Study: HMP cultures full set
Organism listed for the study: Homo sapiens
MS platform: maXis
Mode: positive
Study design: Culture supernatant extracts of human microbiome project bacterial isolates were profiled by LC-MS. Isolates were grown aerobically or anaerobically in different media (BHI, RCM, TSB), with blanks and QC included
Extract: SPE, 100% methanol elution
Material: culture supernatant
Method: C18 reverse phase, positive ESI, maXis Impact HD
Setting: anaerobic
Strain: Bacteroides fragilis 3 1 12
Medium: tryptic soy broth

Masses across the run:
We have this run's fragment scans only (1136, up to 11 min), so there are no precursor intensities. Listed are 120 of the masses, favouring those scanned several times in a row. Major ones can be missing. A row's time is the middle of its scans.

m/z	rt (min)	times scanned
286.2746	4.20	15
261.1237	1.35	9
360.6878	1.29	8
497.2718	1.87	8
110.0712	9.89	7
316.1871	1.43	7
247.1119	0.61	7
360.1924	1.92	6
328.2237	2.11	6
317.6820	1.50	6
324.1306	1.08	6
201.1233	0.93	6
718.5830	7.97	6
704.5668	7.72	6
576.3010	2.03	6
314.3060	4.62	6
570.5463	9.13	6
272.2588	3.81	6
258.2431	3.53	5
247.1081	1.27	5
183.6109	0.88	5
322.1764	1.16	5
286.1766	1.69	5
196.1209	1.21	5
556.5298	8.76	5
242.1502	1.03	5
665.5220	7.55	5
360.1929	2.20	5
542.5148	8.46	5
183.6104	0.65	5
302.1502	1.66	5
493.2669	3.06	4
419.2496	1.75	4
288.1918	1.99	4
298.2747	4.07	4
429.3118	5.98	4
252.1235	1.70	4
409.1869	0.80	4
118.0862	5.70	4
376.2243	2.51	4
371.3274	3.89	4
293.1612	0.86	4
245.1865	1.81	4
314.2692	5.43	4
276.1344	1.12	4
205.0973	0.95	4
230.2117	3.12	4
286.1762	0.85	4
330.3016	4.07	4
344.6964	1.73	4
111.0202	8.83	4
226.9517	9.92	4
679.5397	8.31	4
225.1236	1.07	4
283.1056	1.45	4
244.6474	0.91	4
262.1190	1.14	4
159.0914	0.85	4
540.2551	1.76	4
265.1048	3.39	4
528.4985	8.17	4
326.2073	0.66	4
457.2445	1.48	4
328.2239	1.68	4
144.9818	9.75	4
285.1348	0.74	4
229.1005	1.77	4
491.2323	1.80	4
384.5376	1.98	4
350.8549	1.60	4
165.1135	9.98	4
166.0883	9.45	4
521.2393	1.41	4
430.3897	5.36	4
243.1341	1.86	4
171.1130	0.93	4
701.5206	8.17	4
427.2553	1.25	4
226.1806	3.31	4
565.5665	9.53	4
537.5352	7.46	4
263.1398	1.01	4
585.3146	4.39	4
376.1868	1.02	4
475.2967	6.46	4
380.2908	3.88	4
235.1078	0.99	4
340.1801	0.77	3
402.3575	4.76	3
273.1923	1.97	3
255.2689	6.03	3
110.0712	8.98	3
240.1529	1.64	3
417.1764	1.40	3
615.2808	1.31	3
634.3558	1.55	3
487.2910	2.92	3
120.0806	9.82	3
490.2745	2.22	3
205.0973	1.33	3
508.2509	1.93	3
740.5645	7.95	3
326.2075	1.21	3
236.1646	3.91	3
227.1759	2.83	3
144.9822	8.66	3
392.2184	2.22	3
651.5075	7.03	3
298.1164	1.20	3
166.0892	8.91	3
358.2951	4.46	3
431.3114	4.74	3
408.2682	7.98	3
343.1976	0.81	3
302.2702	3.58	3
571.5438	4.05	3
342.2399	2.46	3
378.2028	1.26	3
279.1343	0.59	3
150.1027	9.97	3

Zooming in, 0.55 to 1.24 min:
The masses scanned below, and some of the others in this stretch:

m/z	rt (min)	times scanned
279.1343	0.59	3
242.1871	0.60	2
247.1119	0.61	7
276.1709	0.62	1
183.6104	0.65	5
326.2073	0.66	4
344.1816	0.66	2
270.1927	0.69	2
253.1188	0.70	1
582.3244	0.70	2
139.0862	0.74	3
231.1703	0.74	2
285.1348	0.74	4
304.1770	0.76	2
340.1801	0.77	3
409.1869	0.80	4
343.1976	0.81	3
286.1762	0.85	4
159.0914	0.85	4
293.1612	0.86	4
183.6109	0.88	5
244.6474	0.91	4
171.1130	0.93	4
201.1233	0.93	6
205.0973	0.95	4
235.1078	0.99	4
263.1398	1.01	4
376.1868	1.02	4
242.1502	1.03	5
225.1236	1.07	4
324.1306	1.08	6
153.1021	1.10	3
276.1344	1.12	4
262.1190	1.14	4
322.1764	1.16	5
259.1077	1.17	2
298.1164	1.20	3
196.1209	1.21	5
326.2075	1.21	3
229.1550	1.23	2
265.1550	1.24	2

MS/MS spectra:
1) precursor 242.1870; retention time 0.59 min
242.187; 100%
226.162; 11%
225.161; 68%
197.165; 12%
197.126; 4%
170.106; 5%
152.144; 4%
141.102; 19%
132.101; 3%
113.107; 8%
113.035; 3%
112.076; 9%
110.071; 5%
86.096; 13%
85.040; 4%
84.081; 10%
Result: C12H24N3O2+; most likely C12H23N3O2 as [M+H]+. No structure assigned. Confidence 0.73.
Ranked candidates for C12H23N3O2 [M+H]+:
- 40% 3-(4-aminobutyl)-6-(2-methylpropyl)piperazine-2,5-dione, CC(C)CC1NC(=O)C(CCCCN)NC1=O
- 10% 3-(4-aminobutyl)-6-[(2S)-butan-2-yl]piperazine-2,5-dione, CCC(C)C1NC(=O)C(CCCCN)NC1=O (in silico)
- 50% none of these
Assigned peaks:
- 242.187: precursor
- 225.161: C12H21N2O2+ (loss of NH3)
- 197.165: C11H21N2O+ (loss of CH3NO)
- 141.102: C7H13N2O+ (loss of C5H11NO)
- 132.101: C6H14NO2+ (loss of C6H10N2)
- 113.107: C6H13N2+ (loss of C6H11NO2)
- 113.035: C4H5N2O2+ (loss of C8H19N)
- 112.076: C6H10NO+ (loss of C6H14N2O)
- 110.071: C5H8N3+ (loss of C7H16O2)
- 86.096: C5H12N+ (loss of C7H12N2O2)
- 85.040: C3H5N2O+ (loss of C9H19NO)
- 84.081: C5H10N+ (loss of C7H14N2O2)

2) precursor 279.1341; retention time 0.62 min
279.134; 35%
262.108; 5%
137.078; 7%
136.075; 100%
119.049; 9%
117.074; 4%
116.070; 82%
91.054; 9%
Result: Neutral formula C14H18N2O4 ([M+H]+); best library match tyrosyl-proline, SMILES NC(Cc1ccc(O)cc1)C(=O)N1CCCC1C(=O)O.
Assigned peaks:
- 279.134: precursor
- 262.108: C14H16NO4+ (loss of NH3)
- 136.075: C8H10NO+ tyrosine immonium
- 119.049: C8H7O+ (loss of C6H12N2O3)
- 116.070: C5H10NO2+ from *N1CCCC1C(=O)O
- 91.054: C7H7+ benzyl/tropylium

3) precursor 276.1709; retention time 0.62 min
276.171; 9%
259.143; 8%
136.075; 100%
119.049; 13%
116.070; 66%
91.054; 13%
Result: C15H22N3O2+; most likely C15H21N3O2 as [M+H]+. No structure assigned. Confidence 0.71.
Ranked candidates for C15H21N3O2 [M+H]+:
- 22% 3-(4-aminobutyl)-6-benzylpiperazine-2,5-dione, NCCCCC1NC(=O)C(Cc2ccccc2)NC1=O
- 6% CC(C)C1(C)N=C(C(N)Cc2ccc(O)cc2)NC1=O
- 72% none of these
Assigned peaks:
- 276.171: precursor
- 259.143: C15H19N2O2+ (loss of NH3)
- 136.075: C8H10NO+ (loss of C7H12N2O)
- 119.049: C8H7O+ (loss of C7H15N3O)
- 116.070: C5H10NO2+ (loss of C10H12N2)
- 91.054: C7H7+ (loss of C8H15N3O2)

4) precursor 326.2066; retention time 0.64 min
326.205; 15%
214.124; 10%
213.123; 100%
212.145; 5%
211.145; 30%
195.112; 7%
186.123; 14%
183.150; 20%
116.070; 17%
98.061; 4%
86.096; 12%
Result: C16H28N3O4+; most likely C16H27N3O4 as [M+H]+. No structure assigned. Confidence 0.97.
Ranked candidates for C16H27N3O4 [M+H]+:
- 47% Ile-Pro-Pro, CCC(C)C(N)C(=O)N1CCCC1C(=O)N1CCCC1C(=O)O
- 32% Leu-Pro-Pro, CC(C)CC(N)C(=O)N1CCCC1C(=O)N1CCCC1C(=O)O
- 21% none of these
Assigned peaks:
- 326.205: precursor
- 213.123: C10H17N2O3+ (loss of C6H11NO)
- 211.145: C11H19N2O2+ (loss of C5H9NO2)
- 195.112: C10H15N2O2+ (loss of C6H13NO2)
- 186.123: C8H16N3O2+ (loss of C8H12O2)
- 183.150: C10H19N2O+ (loss of C6H9NO3)
- 116.070: C5H10NO2+
- 98.061: C5H8NO+
- 86.096: C5H12N+

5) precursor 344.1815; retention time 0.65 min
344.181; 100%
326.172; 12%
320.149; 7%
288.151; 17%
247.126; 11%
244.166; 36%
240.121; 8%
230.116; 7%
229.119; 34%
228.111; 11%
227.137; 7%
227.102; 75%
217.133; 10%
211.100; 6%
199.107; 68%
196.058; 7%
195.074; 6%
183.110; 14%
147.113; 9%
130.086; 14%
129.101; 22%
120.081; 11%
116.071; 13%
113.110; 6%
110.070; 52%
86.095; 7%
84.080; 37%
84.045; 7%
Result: C15H26N3O6+; most likely C15H25N3O6 as [M+H]+. No structure assigned. Confidence 0.91.
Assigned peaks:
- 344.181: precursor
- 326.172: C15H24N3O5+ (loss of H2O)
- 244.166: C11H22N3O3+ (loss of C4H4O3)
- 240.121: C12H18NO4+ (loss of C3H8N2O2)
- 230.116: C14H16NO2+
- 229.119: C10H17N2O4+ (loss of C5H9NO2)
- 228.111: C13H14N3O+
- 227.137: C11H19N2O3+ (loss of C4H7NO3)
- 227.102: C10H15N2O4+ (loss of C5H11NO2)
- 217.133: C13H17N2O+
- 199.107: C9H15N2O3+ (loss of C6H11NO3)
- 147.113: C6H15N2O2+ (loss of C9H11NO4)
- 130.086: C6H12NO2+
- 129.101: C6H13N2O+
- 120.081: C8H10N+
- 116.071: C5H10NO2+
- 110.070: C5H8N3+
- 86.095: C5H12N+
- 84.080: C5H10N+
- 84.045: C4H6NO+

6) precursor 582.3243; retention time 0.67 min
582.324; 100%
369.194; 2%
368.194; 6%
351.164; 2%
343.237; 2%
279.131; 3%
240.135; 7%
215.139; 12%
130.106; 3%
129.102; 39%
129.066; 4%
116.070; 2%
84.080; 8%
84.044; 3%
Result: C26H44N7O8+; most likely C26H43N7O8 as [M+H]+. No structure assigned. Confidence 0.99.
Assigned peaks:
- 582.324: precursor
- 369.194: C13H29N4O8+
- 368.194: C16H26N5O5+
- 343.237: C21H31N2O2+
- 215.139: C10H19N2O3+
- 129.102: C6H13N2O+
- 129.066: C5H9N2O2+
- 116.070: C5H10NO2+
- 84.080: C5H10N+
- 84.044: C4H6NO+

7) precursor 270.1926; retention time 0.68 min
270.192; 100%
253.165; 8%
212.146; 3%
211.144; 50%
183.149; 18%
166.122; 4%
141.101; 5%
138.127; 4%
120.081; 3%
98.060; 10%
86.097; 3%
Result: C12H24N5O2+; most likely C12H23N5O2 as [M+H]+. No structure assigned. Confidence 0.96. Likely class: Carboxylic acids and derivatives.
Ranked candidates for C12H23N5O2 [M+H]+:
- 44% cyclo(L-Leu-Arg), CC(C)CC1NC(=O)C(CCCNC(=N)N)NC1=O
- 7% CCC(C)C1NC(=O)C(CCCNC(=N)N)NC1=O (in silico)
- 49% none of these
Assigned peaks:
- 270.192: precursor
- 253.165: C12H21N4O2+ (loss of NH3)
- 211.144: C11H19N2O2+ (loss of CH5N3)
- 183.149: C10H19N2O+ (loss of C2H5N3O)
- 166.122: C10H16NO+ (loss of C2H8N4O)
- 141.101: C7H13N2O+ (loss of C5H11N3O)
- 138.127: C9H16N+ (loss of C3H8N4O2)
- 120.081: C8H10N+ (loss of C4H14N4O2)
- 98.060: C5H8NO+ (loss of C7H16N4O)
- 86.097: C5H12N+ (loss of C7H12N4O2)

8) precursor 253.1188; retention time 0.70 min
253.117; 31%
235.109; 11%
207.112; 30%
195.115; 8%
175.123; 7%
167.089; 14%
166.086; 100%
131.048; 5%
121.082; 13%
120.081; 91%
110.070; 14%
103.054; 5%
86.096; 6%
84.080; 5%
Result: Tentative: Ser-phe (C12H16N2O4, [M+H]+), NC(CO)C(=O)NC(Cc1ccccc1)C(=O)O, or a close isomer.
Assigned peaks:
- 253.117: precursor
- 235.109: C12H15N2O3+ (loss of H2O)
- 207.112: C11H15N2O2+ (loss of CH2O2)
- 166.086: C9H12NO2+ (loss of C3H5NO2)
- 131.048: C9H7O+ (loss of C3H10N2O3)
- 120.081: C8H10N+ (loss of C4H7NO4)
- 86.096: C5H12N+ (loss of C7H5NO4)
- 84.080: C5H10N+ (loss of C7H7NO4)

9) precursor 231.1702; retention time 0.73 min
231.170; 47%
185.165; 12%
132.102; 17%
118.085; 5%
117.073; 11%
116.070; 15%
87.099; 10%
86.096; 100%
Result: The ion is C11H23N2O3+. Confidence 1.00.
Assigned peaks:
- 231.170: precursor
- 185.165: C10H21N2O+ (loss of CH2O2)
- 132.102: C6H14NO2+ (loss of C5H9NO)
- 118.085: C5H12NO2+ (loss of C6H11NO)
- 116.070: C5H10NO2+ (loss of C6H13NO)
- 86.096: C5H12N+ (loss of C6H11NO3)

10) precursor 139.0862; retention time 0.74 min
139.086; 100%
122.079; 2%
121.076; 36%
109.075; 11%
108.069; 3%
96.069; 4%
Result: C7H11N2O+; most likely C7H10N2O as [M+H]+. No structure assigned. Confidence 0.93.
Ranked candidates for C7H10N2O [M+H]+:
- 30% 2-(3-methylpyrazin-2-yl)ethanol, Cc1nccnc1CCO
- 21% 2-(6-methylpyrazin-2-yl)ethanol, Cc1cncc(CCO)n1
- 5% 2-(5-methylpyrazin-2-yl)ethanol, Cc1cnc(CCO)cn1
- 3% 3-(2-methyl-1H-imidazol-5-yl)prop-2-en-1-ol, Cc1ncc(C=CCO)[nH]1
- 41% none of these
Assigned peaks:
- 139.086: precursor
- 121.076: C7H9N2+ (loss of H2O)
- 109.075: C6H9N2+ (loss of CH2O)

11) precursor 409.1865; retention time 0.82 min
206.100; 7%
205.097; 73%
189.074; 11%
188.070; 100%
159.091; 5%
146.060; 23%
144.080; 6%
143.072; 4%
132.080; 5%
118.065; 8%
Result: The ion is C22H25N4O4+. Confidence 0.99.
Assigned peaks:
- 205.097: C11H13N2O2+
- 188.070: C11H10NO2+
- 159.091: C10H11N2+
- 146.060: C9H8NO+
- 144.080: C10H10N+
- 132.080: C9H10N+
- 118.065: C8H8N+

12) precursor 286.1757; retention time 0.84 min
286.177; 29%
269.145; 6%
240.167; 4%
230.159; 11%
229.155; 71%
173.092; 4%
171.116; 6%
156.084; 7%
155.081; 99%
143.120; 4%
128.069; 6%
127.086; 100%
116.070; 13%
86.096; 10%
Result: C13H24N3O4+; most likely C13H23N3O4 as [M+H]+. No structure assigned. Confidence 0.97.
Ranked candidates for C13H23N3O4 [M+H]+:
- 20% Gly-Pro-Ile, CCC(C)C(NC(=O)C1CCCN1C(=O)CN)C(=O)O
- 17% Gly-Pro-Leu, CC(C)CC(NC(=O)C1CCCN1C(=O)CN)C(=O)O
- 63% none of these
Assigned peaks:
- 286.177: precursor
- 229.155: C11H21N2O3+ (loss of C2H3NO)
- 173.092: C7H13N2O3+ (loss of C6H11NO)
- 155.081: C7H11N2O2+ (loss of C6H13NO2)
- 127.086: C6H11N2O+ (loss of C7H13NO3)
- 116.070: C5H10NO2+ (loss of C8H14N2O2)
- 86.096: C5H12N+

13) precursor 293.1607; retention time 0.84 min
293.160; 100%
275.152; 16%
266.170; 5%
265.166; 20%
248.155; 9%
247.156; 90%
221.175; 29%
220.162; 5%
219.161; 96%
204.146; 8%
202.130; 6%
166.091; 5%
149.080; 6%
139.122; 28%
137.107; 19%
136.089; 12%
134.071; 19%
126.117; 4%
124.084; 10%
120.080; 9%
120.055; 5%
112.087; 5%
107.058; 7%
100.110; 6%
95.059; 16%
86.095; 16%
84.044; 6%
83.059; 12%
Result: The ion is C14H21N4O3+. Confidence 0.99.
Ranked candidates for C14H20N4O3 [M+H]+:
- 10% CC(C)CC1NC=CN(C(Cc2cnc[nH]2)C(=O)O)C1=O (in silico)
- 90% none of these
Assigned peaks:
- 293.160: precursor
- 265.166: C13H21N4O2+ (loss of CO)
- 247.156: C13H19N4O+ (loss of CH2O2)
- 221.175: C12H21N4+ (loss of C2O3)
- 219.161: C12H19N4+ (loss of C2H2O3)
- 139.122: C8H15N2+ (loss of C6H6N2O3)
- 137.107: C8H13N2+ (loss of C6H8N2O3)
- 136.089: C9H12O+•
- 134.071: C7H8N3+ (loss of C7H13NO3)
- 120.080: C8H10N+ (loss of C6H11N3O3)
- 120.055: C6H6N3+ (loss of C8H15NO3)
- 112.087: C5H10N3+ (loss of C9H11NO3)
- 95.059: C5H7N2+ (loss of C9H14N2O3)
- 86.095: C5H12N+
- 84.044: C4H6NO+

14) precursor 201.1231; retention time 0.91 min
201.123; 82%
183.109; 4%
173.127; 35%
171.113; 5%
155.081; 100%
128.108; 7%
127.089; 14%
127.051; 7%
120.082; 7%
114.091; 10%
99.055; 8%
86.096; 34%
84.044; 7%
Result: C9H17N2O3+; most likely C9H16N2O3 as [M+H]+. No structure assigned. Confidence 0.95.
Ranked candidates for C9H16N2O3 [M+H]+:
- 32% CC(C)CC1N=C(O)C(CO)N=C1O
- 15% Cyclo-(Ile-Ser), CCC(C)C1NC(=O)C(CO)NC1=O
- 6% 1,3-diethyl-6-(hydroxymethyl)piperazine-2,5-dione, CCC1NC(=O)C(CO)N(CC)C1=O
- 47% none of these
Assigned peaks:
- 201.123: precursor
- 173.127: C8H17N2O2+ (loss of CO)
- 171.113: C8H15N2O2+ (loss of CH2O)
- 155.081: C7H11N2O2+ (loss of C2H6O)
- 114.091: C6H12NO+ (loss of C3H5NO2)
- 99.055: C4H7N2O+ (loss of C5H10O2)
- 86.096: C5H12N+ (loss of C4H5NO3)
- 84.044: C4H6NO+ (loss of C5H11NO2)

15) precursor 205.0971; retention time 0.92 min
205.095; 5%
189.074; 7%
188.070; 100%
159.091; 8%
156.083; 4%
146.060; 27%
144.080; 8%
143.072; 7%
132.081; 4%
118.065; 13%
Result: C11H12N2O2, seen as [M+H]+. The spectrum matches Tryptophan, NC(Cc1c[nH]c2ccccc12)C(=O)O (MSI level 2). Alternative with the same formula: O=C(O)CNCc1c[nH]c2ccccc12.
Assigned peaks:
- 205.095: precursor
- 188.070: C11H10NO2+ (loss of NH3)
- 159.091: C10H11N2+ (loss of CH2O2)
- 146.060: C9H8NO+ (loss of C2H5NO)
- 144.080: C10H10N+ (loss of CH3NO2)
- 132.081: C9H10N+ (loss of C2H3NO2)
- 118.065: C8H8N+ (loss of C3H5NO2)

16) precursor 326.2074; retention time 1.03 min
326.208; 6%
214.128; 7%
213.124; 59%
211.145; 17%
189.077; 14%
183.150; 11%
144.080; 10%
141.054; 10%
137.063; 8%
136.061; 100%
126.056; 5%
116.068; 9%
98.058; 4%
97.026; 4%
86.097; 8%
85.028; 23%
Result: C16H28N3O4+; most likely C16H27N3O4 as [M+H]+. No structure assigned. Confidence 0.98.
Ranked candidates for C16H27N3O4 [M+H]+:
- 18% Ile-Pro-Pro, CCC(C)C(N)C(=O)N1CCCC1C(=O)N1CCCC1C(=O)O
- 16% Leu-Pro-Pro, CC(C)CC(N)C(=O)N1CCCC1C(=O)N1CCCC1C(=O)O
- 66% none of these
Assigned peaks:
- 326.208: precursor
- 213.124: C10H17N2O3+ (loss of C6H11NO)
- 211.145: C11H19N2O2+ (loss of C5H9NO2)
- 183.150: C10H19N2O+ (loss of C6H9NO3)
- 144.080: C10H10N+
- 141.054: C7H9O3+ (loss of C9H19N3O)
- 136.061: C4H10NO4+ (loss of C12H18N2)
- 126.056: C6H8NO2+
- 86.097: C5H12N+
- 85.028: C4H5O2+

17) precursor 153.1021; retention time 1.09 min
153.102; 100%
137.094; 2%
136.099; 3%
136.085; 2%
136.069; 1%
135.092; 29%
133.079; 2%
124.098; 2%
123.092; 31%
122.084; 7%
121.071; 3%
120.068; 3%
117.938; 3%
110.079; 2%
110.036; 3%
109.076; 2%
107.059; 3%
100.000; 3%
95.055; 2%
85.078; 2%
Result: C8H13N2O+; most likely C8H12N2O as [M+H]+. No structure assigned. Confidence 0.94.
Assigned peaks:
- 153.102: precursor
- 136.099: C8H12N2+•
- 135.092: C8H11N2+ (loss of H2O)
- 123.092: C7H11N2+ (loss of CH2O)
- 122.084: C7H10N2+•
- 109.076: C6H9N2+ (loss of C2H4O)
- 107.059: C6H7N2+ (loss of C2H6O)

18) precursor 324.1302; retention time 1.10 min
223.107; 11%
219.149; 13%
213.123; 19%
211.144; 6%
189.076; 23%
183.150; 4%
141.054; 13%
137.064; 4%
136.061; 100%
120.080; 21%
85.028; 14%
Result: C13H18N5O5+; most likely C13H17N5O5 as [M+H]+. No structure assigned. Confidence 0.94.
Ranked candidates for C13H17N5O5 [M+H]+:
- 17% CCC(=O)OC1C(O)C(CO)OC1n1cnc2c(N)ncnc21
- 12% CCOC1OC2C(CO)OC(n3cnc4c(N)ncnc43)C2O1
- 71% none of these
Assigned peaks:
- 223.107: C11H15N2O3+ (loss of C2H3N3O2)
- 213.123: C10H17N2O3+ (loss of C3HN3O2)
- 141.054: C7H9O3+ (loss of C6H9N5O2)
- 120.080: C8H10N+
- 85.028: C4H5O2+

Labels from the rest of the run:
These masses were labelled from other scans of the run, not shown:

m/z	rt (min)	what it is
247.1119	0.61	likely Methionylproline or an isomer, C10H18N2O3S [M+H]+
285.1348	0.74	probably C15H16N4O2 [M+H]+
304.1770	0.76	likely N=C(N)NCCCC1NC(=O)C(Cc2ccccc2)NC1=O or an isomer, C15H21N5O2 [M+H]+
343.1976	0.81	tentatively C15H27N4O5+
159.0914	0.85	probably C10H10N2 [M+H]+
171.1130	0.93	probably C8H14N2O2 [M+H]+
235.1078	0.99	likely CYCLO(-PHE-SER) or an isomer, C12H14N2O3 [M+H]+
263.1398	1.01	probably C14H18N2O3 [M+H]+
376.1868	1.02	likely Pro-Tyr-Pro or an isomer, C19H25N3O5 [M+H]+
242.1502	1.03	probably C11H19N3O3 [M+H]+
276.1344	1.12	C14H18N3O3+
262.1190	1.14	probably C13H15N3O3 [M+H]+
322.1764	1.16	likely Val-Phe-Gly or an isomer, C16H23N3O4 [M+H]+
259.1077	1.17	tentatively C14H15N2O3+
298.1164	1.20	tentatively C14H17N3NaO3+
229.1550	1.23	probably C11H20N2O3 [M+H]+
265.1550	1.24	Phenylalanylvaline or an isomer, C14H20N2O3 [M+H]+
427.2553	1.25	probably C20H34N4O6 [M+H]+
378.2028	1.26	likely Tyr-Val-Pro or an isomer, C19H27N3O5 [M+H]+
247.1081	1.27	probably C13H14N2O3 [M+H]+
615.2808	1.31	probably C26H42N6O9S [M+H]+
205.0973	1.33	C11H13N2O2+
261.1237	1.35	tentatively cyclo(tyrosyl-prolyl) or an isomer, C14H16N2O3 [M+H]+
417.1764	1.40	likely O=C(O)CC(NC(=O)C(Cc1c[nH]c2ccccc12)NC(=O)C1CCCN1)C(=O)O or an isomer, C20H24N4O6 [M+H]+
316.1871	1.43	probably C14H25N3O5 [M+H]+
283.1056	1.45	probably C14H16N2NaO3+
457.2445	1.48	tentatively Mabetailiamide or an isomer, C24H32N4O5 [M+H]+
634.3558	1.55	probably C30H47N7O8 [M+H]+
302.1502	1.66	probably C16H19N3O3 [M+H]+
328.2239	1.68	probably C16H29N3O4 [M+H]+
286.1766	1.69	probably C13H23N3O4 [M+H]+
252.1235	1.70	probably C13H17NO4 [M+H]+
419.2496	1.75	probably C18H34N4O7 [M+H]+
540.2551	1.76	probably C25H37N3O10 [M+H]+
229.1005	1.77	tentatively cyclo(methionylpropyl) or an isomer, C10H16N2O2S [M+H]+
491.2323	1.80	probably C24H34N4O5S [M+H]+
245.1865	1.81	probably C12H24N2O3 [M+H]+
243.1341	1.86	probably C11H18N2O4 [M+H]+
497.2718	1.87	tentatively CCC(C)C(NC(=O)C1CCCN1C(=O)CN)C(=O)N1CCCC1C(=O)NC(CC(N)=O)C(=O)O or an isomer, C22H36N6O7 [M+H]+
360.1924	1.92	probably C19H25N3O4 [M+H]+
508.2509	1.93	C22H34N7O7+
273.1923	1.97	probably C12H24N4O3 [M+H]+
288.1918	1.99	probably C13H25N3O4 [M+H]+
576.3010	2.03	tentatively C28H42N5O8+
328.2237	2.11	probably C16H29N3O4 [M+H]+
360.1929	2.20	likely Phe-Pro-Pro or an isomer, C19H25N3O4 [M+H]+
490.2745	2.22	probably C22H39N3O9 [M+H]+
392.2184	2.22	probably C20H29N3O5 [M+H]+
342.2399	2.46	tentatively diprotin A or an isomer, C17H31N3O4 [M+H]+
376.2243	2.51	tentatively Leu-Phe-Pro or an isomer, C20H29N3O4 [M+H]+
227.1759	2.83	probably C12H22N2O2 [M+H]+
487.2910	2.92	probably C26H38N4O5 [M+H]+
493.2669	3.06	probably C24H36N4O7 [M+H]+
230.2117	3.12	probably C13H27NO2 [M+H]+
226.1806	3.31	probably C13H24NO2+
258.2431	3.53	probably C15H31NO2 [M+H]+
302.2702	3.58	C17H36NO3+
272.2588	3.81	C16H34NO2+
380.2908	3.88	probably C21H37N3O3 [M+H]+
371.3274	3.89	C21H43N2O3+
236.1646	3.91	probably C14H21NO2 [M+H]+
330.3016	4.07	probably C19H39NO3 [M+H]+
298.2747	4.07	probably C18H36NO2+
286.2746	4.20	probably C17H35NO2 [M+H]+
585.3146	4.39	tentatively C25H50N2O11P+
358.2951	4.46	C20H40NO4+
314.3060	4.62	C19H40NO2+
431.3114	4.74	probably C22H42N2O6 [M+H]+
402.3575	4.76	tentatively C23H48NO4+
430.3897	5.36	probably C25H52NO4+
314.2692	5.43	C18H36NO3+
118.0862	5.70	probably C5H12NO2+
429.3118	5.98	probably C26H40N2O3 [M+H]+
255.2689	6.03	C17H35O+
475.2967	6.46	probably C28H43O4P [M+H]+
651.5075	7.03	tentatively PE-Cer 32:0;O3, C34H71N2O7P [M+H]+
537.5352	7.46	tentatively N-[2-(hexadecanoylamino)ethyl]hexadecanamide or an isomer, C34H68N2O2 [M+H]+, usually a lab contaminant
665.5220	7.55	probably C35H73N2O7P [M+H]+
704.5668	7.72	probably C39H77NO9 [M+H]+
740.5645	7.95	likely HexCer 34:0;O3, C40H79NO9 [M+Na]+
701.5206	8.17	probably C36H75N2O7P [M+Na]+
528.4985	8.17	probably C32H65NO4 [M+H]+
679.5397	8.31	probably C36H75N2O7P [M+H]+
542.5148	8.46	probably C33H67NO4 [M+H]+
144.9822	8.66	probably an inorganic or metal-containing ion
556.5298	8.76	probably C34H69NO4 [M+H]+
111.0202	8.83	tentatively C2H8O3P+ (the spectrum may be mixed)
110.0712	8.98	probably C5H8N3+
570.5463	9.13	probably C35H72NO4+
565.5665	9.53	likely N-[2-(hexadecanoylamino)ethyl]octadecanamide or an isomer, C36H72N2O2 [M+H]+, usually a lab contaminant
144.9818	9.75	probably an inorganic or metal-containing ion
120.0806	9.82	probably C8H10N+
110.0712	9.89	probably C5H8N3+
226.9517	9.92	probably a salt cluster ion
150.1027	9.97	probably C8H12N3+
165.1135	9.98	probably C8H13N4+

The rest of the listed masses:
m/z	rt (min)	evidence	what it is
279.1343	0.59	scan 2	putatively tyrosyl-proline, C14H18N2O4 [M+H]+
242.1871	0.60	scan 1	probably C12H23N3O2 [M+H]+
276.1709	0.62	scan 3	probably C15H21N3O2 [M+H]+
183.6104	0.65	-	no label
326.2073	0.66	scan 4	probably C16H27N3O4 [M+H]+
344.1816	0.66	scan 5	probably C15H25N3O6 [M+H]+
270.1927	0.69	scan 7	probably C12H23N5O2 [M+H]+
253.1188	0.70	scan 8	tentatively Ser-phe or an isomer, C12H16N2O4 [M+H]+
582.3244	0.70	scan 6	probably C26H43N7O8 [M+H]+
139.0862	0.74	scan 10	probably C7H10N2O [M+H]+
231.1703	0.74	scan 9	C11H23N2O3+
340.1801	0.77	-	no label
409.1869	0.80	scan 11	C22H25N4O4+
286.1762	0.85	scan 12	probably C13H23N3O4 [M+H]+
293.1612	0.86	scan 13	C14H21N4O3+
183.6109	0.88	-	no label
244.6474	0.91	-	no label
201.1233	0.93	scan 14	probably C9H16N2O3 [M+H]+
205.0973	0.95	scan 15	putatively Tryptophan or an isomer, C11H12N2O2 [M+H]+
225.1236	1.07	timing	probably [M+H-NH3]+ of the molecule that gives 242.1502 (C11H19N3O3)
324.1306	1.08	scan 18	probably C13H17N5O5 [M+H]+
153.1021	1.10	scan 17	probably C8H12N2O [M+H]+
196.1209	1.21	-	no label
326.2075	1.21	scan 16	probably C16H27N3O4 [M+H]+
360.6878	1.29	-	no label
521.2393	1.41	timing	probably [2M+H]+ of the molecule that gives 261.1237 (tentatively cyclo(tyrosyl-prolyl) or an isomer)
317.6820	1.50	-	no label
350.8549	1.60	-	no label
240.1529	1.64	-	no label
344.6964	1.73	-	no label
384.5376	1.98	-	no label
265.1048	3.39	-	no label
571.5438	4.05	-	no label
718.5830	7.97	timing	probably [M+H]+ of the molecule that gives 740.5645 (likely HexCer 34:0;O3)
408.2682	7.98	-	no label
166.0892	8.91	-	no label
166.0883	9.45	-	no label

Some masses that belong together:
- At 1.03 min, 2 masses probably come from one molecule, C11H19N3O3: 242.1502 [M+H]+ and 225.1236 [M+H-NH3]+.
- At 1.35 min, 2 masses probably come from one molecule, tentatively cyclo(tyrosyl-prolyl) or an isomer (C14H16N2O3): 261.1237 [M+H]+ and 521.2393 [2M+H]+.
- At 7.95 min, 2 masses probably come from one molecule, likely HexCer 34:0;O3 (C40H79NO9): 740.5645 [M+Na]+ and 718.5830 [M+H]+.